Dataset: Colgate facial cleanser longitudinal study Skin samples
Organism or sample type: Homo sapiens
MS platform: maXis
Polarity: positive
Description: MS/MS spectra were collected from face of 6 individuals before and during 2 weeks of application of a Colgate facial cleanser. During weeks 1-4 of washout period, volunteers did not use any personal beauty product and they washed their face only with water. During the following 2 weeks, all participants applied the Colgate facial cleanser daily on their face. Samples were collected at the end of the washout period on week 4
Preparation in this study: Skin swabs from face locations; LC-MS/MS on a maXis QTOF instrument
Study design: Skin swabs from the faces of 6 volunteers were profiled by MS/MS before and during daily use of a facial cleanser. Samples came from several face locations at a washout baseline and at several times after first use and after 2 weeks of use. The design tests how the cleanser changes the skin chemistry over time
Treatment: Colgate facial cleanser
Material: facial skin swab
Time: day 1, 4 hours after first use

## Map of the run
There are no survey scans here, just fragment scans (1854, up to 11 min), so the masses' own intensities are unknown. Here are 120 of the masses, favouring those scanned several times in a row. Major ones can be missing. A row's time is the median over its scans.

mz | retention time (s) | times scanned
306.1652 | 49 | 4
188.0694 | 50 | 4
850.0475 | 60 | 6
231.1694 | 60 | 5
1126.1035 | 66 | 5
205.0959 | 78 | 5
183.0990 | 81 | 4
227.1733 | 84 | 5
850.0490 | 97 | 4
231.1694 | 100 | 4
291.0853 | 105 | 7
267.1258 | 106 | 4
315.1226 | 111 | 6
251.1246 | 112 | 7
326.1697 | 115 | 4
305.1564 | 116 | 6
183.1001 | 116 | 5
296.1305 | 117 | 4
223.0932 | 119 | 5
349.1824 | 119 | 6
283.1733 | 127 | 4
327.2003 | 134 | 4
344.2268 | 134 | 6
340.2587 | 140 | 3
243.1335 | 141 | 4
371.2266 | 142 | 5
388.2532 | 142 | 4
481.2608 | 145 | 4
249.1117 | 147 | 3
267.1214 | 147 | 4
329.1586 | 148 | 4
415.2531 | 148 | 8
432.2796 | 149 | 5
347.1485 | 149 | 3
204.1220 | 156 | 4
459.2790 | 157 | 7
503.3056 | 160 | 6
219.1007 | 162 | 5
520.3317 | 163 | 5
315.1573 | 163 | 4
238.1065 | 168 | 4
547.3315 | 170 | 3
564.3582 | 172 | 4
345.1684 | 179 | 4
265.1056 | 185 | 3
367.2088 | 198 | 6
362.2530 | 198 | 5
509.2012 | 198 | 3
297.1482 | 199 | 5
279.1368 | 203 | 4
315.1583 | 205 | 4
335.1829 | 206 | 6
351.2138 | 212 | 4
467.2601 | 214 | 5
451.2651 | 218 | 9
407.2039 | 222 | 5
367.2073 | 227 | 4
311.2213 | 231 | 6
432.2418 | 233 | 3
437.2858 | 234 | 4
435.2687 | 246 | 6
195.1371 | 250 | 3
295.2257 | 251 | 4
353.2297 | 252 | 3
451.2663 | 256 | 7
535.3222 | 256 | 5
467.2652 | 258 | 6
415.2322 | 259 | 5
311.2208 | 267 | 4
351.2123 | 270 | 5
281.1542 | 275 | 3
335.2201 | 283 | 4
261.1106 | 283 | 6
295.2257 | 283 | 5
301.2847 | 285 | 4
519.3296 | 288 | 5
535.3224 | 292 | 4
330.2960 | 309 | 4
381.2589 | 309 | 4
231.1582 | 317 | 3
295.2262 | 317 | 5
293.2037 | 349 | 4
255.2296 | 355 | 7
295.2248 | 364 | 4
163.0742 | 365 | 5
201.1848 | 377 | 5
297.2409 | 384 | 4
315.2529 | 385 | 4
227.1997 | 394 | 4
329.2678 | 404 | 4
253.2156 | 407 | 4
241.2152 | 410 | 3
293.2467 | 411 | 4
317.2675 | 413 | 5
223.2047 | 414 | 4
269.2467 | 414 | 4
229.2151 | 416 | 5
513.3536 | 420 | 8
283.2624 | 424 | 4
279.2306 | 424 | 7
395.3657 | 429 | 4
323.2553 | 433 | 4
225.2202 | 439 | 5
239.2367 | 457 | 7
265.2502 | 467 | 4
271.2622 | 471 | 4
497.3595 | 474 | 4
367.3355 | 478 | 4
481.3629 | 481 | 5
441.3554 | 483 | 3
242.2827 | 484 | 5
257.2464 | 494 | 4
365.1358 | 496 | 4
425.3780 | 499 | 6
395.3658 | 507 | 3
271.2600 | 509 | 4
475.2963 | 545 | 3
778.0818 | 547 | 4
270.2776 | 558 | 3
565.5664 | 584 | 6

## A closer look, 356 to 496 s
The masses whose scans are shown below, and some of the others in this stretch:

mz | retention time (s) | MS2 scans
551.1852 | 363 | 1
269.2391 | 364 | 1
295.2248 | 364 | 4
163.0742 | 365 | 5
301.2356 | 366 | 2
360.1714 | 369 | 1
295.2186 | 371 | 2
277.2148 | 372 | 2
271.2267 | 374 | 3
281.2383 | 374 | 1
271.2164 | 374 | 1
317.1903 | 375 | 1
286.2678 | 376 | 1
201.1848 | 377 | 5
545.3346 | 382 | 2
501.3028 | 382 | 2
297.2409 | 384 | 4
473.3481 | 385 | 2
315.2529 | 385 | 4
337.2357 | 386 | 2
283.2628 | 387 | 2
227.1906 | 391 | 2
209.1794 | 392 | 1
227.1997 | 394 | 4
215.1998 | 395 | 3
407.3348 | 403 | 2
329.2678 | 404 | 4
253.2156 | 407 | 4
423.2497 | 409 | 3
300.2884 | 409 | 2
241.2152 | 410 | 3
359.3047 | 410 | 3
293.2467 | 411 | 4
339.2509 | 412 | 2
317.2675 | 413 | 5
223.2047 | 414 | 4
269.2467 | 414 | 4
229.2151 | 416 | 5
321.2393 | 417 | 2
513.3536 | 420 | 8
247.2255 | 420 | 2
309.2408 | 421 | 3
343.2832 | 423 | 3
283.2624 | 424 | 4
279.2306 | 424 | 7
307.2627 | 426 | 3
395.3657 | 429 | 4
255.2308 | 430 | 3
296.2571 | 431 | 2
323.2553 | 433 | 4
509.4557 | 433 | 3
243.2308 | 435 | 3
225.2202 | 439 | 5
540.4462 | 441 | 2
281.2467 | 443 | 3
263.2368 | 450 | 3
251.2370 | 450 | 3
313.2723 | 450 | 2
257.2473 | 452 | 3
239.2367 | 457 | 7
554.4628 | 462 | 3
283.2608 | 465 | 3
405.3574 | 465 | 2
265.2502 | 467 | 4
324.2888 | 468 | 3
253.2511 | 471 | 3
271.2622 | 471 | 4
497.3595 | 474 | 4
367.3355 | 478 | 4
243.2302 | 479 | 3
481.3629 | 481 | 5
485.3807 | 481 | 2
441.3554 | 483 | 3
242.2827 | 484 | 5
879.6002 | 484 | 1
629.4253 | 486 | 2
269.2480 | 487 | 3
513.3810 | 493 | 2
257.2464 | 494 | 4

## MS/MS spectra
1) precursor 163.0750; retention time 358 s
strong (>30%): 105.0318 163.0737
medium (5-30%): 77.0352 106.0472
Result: Ion formula probably C10H11O2+. A better scan would help confirm this.

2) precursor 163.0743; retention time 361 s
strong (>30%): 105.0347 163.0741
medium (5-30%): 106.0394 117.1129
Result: Ion formula probably C10H11O2+. A better scan would help confirm this.

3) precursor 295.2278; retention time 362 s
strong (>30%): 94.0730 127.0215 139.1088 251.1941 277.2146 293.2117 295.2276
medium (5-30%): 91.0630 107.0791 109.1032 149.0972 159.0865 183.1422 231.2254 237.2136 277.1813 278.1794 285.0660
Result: Ion formula probably C18H31O3+. Some main peaks are unassigned, so the spectrum may be mixed.

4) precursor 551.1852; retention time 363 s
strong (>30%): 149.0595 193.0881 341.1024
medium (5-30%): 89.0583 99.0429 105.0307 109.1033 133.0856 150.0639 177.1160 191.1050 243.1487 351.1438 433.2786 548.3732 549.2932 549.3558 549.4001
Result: Likely formula C30H30O10 ([M+H]+, ion C30H31O10+). A better scan would help confirm this.
Structure candidates for C30H30O10 [M+H]+, most likely first:
- O=C(OCCOCCOC(=O)c1ccccc1C(=O)OCCOCCOC(=O)c1ccccc1)c1ccccc1 (in silico) 0.16
- other 0.84
Peak formulas, by exact mass:
- 89.0583: C4H9O2+
- 99.0429: C5H7O2+
- 133.0856: C6H13O3+
- 149.0595: C9H9O2+
- 191.1050: C12H15O2+
- 341.1024: C19H17O6+
- 351.1438: C18H23O7+

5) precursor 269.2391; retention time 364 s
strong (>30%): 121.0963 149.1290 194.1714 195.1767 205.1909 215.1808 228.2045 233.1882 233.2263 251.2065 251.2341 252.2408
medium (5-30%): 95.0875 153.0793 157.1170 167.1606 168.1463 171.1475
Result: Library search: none. Formula: undetermined.

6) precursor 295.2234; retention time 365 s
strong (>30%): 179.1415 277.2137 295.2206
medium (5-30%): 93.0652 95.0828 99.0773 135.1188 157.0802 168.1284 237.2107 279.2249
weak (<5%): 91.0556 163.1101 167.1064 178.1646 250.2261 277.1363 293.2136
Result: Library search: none. Candidate ion formulas, none certain: C13H31N2O5+, score 0.13. Precursor loses H2O to 277.2137.

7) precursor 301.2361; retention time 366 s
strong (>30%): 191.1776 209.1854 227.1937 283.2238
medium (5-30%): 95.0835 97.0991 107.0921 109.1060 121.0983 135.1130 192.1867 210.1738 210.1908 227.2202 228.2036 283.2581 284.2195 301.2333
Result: The ion is C17H33O4+. A better scan would help confirm this. Some main peaks are unassigned, so the spectrum may be mixed.

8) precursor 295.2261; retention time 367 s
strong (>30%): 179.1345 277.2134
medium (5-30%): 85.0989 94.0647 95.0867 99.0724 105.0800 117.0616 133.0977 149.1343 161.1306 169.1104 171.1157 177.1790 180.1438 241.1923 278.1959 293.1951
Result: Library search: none. Formula: undetermined. Fragments with one fitting formula: 95.0867 C7H11+, 94.0647 C6H8N+.

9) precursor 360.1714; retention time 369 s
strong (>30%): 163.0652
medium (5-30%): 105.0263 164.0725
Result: Likely formula C19H22FN3O3 ([M+H]+, ion C19H23FN3O3+).
Peak formulas, by exact mass:
- 163.0652: C9H8FN2+
- 164.0725: C6H11FNO3+

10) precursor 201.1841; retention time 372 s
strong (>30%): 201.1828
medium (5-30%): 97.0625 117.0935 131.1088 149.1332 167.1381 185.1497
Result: Likely formula C12H24O2 ([M+H]+, ion C12H25O2+).

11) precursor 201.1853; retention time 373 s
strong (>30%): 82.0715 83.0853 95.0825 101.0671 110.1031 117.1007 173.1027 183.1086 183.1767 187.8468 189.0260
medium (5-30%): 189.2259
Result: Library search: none. Formula: undetermined. Fragments with one fitting formula: 83.0853 C6H11+.

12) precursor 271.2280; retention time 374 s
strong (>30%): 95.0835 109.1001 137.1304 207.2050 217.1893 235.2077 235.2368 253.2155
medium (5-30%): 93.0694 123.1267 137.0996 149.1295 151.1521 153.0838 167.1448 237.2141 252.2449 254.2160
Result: The ion is C16H31O3+. A better scan would help confirm this. Some main peaks are unassigned, so the spectrum may be mixed.

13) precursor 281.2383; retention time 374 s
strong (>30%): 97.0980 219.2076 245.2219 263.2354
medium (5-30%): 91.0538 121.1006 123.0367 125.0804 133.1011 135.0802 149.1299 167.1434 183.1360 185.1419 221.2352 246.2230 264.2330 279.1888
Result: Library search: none. Formula: undetermined.

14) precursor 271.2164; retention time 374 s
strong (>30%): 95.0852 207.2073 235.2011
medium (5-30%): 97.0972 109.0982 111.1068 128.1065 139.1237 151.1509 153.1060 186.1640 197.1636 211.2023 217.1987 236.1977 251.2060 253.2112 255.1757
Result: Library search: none. Formula: undetermined. Fragments with one fitting formula: 139.1237 C8H15N2+, 95.0852 C7H11+.

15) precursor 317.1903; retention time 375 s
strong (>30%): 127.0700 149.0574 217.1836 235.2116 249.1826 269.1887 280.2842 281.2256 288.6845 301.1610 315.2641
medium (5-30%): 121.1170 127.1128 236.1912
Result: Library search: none. Formula: undetermined. Precursor loses CH4S to 269.1887. Fragments with one fitting formula: 127.1128 C8H15O+.

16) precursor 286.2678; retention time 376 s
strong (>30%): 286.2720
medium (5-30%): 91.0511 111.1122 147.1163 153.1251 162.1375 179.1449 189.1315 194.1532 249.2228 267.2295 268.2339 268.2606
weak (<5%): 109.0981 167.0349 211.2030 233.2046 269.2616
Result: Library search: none. Formula: undetermined.

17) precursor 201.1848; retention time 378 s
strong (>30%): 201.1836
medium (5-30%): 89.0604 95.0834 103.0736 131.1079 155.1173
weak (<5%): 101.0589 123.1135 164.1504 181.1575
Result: The ion is C12H25O2+. A better scan would help confirm this.

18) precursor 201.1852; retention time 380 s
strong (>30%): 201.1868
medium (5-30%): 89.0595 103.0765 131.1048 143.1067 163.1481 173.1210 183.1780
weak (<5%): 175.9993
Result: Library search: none. Formula: undetermined. Fragments with one fitting formula: 89.0595 C4H9O2+.

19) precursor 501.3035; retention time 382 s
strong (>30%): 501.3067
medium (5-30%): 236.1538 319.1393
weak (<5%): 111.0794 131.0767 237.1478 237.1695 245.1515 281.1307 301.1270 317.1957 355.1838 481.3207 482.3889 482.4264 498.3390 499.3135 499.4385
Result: The ion is C24H46NaO9+. A better scan would help confirm this.

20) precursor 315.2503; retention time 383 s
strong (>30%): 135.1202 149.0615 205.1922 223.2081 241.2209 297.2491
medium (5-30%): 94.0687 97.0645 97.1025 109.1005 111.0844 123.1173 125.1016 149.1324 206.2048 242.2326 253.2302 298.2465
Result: The ion is C18H35O4+. A better scan would help confirm this. Some main peaks are unassigned, so the spectrum may be mixed.

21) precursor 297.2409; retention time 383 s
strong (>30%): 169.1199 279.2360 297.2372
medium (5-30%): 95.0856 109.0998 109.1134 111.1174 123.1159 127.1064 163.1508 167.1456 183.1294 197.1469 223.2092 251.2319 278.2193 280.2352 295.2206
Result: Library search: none. Formula: undetermined. Fragments with one fitting formula: 111.1174 C8H15+, 95.0856 C7H11+.

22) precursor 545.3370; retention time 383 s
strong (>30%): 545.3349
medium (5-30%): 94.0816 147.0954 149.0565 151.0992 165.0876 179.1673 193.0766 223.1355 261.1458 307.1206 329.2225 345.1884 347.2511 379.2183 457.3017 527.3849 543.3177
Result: Ion formula probably C25H53O10S+. A better scan would help confirm this.

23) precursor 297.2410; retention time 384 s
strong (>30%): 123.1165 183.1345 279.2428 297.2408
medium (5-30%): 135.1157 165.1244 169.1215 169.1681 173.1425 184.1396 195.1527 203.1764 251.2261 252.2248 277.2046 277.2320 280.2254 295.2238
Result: The ion is C18H33O3+. A better scan would help confirm this. Some main peaks are unassigned, so the spectrum may be mixed.

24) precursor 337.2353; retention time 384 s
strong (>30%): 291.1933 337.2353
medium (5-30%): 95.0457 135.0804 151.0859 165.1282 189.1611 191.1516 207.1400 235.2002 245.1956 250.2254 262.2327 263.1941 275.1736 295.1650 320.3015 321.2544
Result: Ion formula probably C20H33O4+. A better scan would help confirm this.

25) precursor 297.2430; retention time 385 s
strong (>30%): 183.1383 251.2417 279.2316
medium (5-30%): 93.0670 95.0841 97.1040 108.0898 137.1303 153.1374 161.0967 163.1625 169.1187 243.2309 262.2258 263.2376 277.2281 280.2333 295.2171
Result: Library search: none. Formula: undetermined. Precursor loses H2O to 279.2316.

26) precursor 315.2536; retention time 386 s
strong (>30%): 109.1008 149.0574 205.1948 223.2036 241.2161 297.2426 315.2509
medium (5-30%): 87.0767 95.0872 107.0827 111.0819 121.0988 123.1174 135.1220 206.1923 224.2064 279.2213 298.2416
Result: Tentatively the lipid MG 15:1 (C18H34O4, [M+H]+). A better scan would help confirm this.
Peak formulas, by exact mass:
- 109.1008: C8H13+
- 123.1174: C9H15+
- 205.1948: C15H25+
- 223.2036: C15H27O+ (loss of C3H8O3)
- 241.2161: C15H29O2+ (loss of C3H6O2)
- 297.2426: C18H33O3+ (loss of H2O)
- 315.2509: precursor

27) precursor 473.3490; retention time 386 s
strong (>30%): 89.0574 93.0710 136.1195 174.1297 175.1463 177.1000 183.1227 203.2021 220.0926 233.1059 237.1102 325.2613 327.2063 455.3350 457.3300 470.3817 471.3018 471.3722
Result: Ion formula probably C26H49O7+. A better scan would help confirm this.

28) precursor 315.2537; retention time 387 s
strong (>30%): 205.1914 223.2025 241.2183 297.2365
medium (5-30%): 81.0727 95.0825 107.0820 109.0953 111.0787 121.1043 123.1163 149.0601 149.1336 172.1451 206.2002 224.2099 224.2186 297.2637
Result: The ion is C18H35O4+. A better scan would help confirm this. Some main peaks are unassigned, so the spectrum may be mixed.

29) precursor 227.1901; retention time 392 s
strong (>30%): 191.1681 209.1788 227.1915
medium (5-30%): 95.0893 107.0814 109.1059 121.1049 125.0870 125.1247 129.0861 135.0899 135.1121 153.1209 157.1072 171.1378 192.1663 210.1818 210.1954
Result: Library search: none. Formula: undetermined. Precursor loses H2O to 209.1788, 2 H2O to 191.1681.

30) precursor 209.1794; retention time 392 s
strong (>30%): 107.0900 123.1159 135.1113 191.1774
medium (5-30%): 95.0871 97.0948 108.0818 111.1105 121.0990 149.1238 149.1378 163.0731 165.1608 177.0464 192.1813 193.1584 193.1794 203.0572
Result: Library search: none. Formula: undetermined.

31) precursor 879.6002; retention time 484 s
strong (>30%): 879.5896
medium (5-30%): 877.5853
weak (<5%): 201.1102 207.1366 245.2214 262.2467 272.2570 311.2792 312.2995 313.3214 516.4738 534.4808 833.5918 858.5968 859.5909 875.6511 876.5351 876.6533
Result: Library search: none. Formula: undetermined. Precursor loses HF to 859.5909, CH2O2 to 833.5918.

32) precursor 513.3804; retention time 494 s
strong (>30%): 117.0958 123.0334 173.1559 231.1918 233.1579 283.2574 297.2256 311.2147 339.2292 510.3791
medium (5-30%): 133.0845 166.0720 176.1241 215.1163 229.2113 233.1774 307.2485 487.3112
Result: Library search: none. Formula: undetermined.

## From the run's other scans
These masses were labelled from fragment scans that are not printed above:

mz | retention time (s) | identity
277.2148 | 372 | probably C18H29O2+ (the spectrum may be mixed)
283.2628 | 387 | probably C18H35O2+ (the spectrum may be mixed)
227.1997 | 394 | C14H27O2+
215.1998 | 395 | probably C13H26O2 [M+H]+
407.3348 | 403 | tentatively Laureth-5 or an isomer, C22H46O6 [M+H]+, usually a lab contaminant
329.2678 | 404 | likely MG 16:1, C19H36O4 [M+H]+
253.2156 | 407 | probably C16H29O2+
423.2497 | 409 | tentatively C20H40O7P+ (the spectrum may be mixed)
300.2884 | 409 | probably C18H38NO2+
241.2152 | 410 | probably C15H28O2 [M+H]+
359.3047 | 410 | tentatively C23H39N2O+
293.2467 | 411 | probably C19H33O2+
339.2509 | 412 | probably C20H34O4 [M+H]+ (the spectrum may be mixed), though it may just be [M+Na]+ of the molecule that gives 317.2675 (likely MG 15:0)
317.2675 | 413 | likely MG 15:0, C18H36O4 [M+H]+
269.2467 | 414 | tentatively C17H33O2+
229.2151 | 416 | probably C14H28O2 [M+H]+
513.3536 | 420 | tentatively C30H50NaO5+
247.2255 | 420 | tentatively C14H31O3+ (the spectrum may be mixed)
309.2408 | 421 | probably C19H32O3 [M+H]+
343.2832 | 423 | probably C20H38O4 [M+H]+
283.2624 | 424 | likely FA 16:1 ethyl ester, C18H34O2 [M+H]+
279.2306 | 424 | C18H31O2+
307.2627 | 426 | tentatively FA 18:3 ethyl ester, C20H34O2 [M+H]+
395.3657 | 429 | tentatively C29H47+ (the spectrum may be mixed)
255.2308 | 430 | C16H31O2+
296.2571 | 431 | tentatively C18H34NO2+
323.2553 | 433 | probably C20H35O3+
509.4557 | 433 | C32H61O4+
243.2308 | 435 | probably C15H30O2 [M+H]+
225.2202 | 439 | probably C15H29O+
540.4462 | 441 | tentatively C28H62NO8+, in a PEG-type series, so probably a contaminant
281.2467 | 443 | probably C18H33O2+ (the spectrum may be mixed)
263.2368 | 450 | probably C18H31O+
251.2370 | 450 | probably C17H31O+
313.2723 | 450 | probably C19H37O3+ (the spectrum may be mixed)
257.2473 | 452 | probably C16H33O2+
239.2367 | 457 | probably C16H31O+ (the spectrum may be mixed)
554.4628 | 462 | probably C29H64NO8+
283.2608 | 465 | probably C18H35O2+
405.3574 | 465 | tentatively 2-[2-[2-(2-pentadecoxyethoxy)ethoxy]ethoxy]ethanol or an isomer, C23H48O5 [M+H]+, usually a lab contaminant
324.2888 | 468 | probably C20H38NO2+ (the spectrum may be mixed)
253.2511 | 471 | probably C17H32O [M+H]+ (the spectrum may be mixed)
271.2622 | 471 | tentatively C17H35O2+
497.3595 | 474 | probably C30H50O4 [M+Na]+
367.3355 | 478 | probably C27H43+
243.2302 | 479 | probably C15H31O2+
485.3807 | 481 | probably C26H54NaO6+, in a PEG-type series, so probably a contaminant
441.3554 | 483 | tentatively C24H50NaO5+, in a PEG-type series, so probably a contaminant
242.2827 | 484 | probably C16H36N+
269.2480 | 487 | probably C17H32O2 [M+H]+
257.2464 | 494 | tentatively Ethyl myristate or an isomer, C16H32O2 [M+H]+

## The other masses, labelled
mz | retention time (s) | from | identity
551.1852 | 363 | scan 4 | probably C30H30O10 [M+H]+
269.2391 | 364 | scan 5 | unlabelled
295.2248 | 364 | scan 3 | tentatively C18H31O3+ (the spectrum may be mixed)
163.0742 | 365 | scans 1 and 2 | tentatively C10H11O2+
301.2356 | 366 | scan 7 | probably C17H33O4+ (the spectrum may be mixed)
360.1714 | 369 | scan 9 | probably C19H22FN3O3 [M+H]+
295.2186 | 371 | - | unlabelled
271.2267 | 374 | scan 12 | probably C16H31O3+ (the spectrum may be mixed)
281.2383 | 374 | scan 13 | unlabelled
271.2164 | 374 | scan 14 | unlabelled
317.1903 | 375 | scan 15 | unlabelled
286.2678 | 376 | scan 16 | unlabelled
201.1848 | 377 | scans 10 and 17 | probably C12H24O2 [M+H]+
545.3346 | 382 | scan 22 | tentatively C25H53O10S+
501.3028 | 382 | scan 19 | probably C24H46NaO9+
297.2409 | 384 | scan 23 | probably C18H33O3+ (the spectrum may be mixed)
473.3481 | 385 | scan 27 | tentatively C26H49O7+
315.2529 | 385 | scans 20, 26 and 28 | tentatively MG 15:1, C18H34O4 [M+H]+
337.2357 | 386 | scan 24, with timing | tentatively C20H33O4+, though it may just be [M+Na]+ of the molecule that gives 315.2529 (tentatively MG 15:1)
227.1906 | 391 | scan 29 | unlabelled
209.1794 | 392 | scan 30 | unlabelled
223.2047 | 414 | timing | probably [M+H-H2O]+ of the molecule that gives 241.2152 (C15H28O2)
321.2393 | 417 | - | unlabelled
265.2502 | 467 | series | probably an ethoxylated polymer, in a series 44.026 Da apart in neutral mass
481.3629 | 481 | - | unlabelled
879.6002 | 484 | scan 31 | unlabelled
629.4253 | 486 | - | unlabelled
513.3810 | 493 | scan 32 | unlabelled

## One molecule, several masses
- At 410 s, 2 masses probably come from one molecule, C15H28O2: 241.2152 [M+H]+ and 223.2047 [M+H-H2O]+.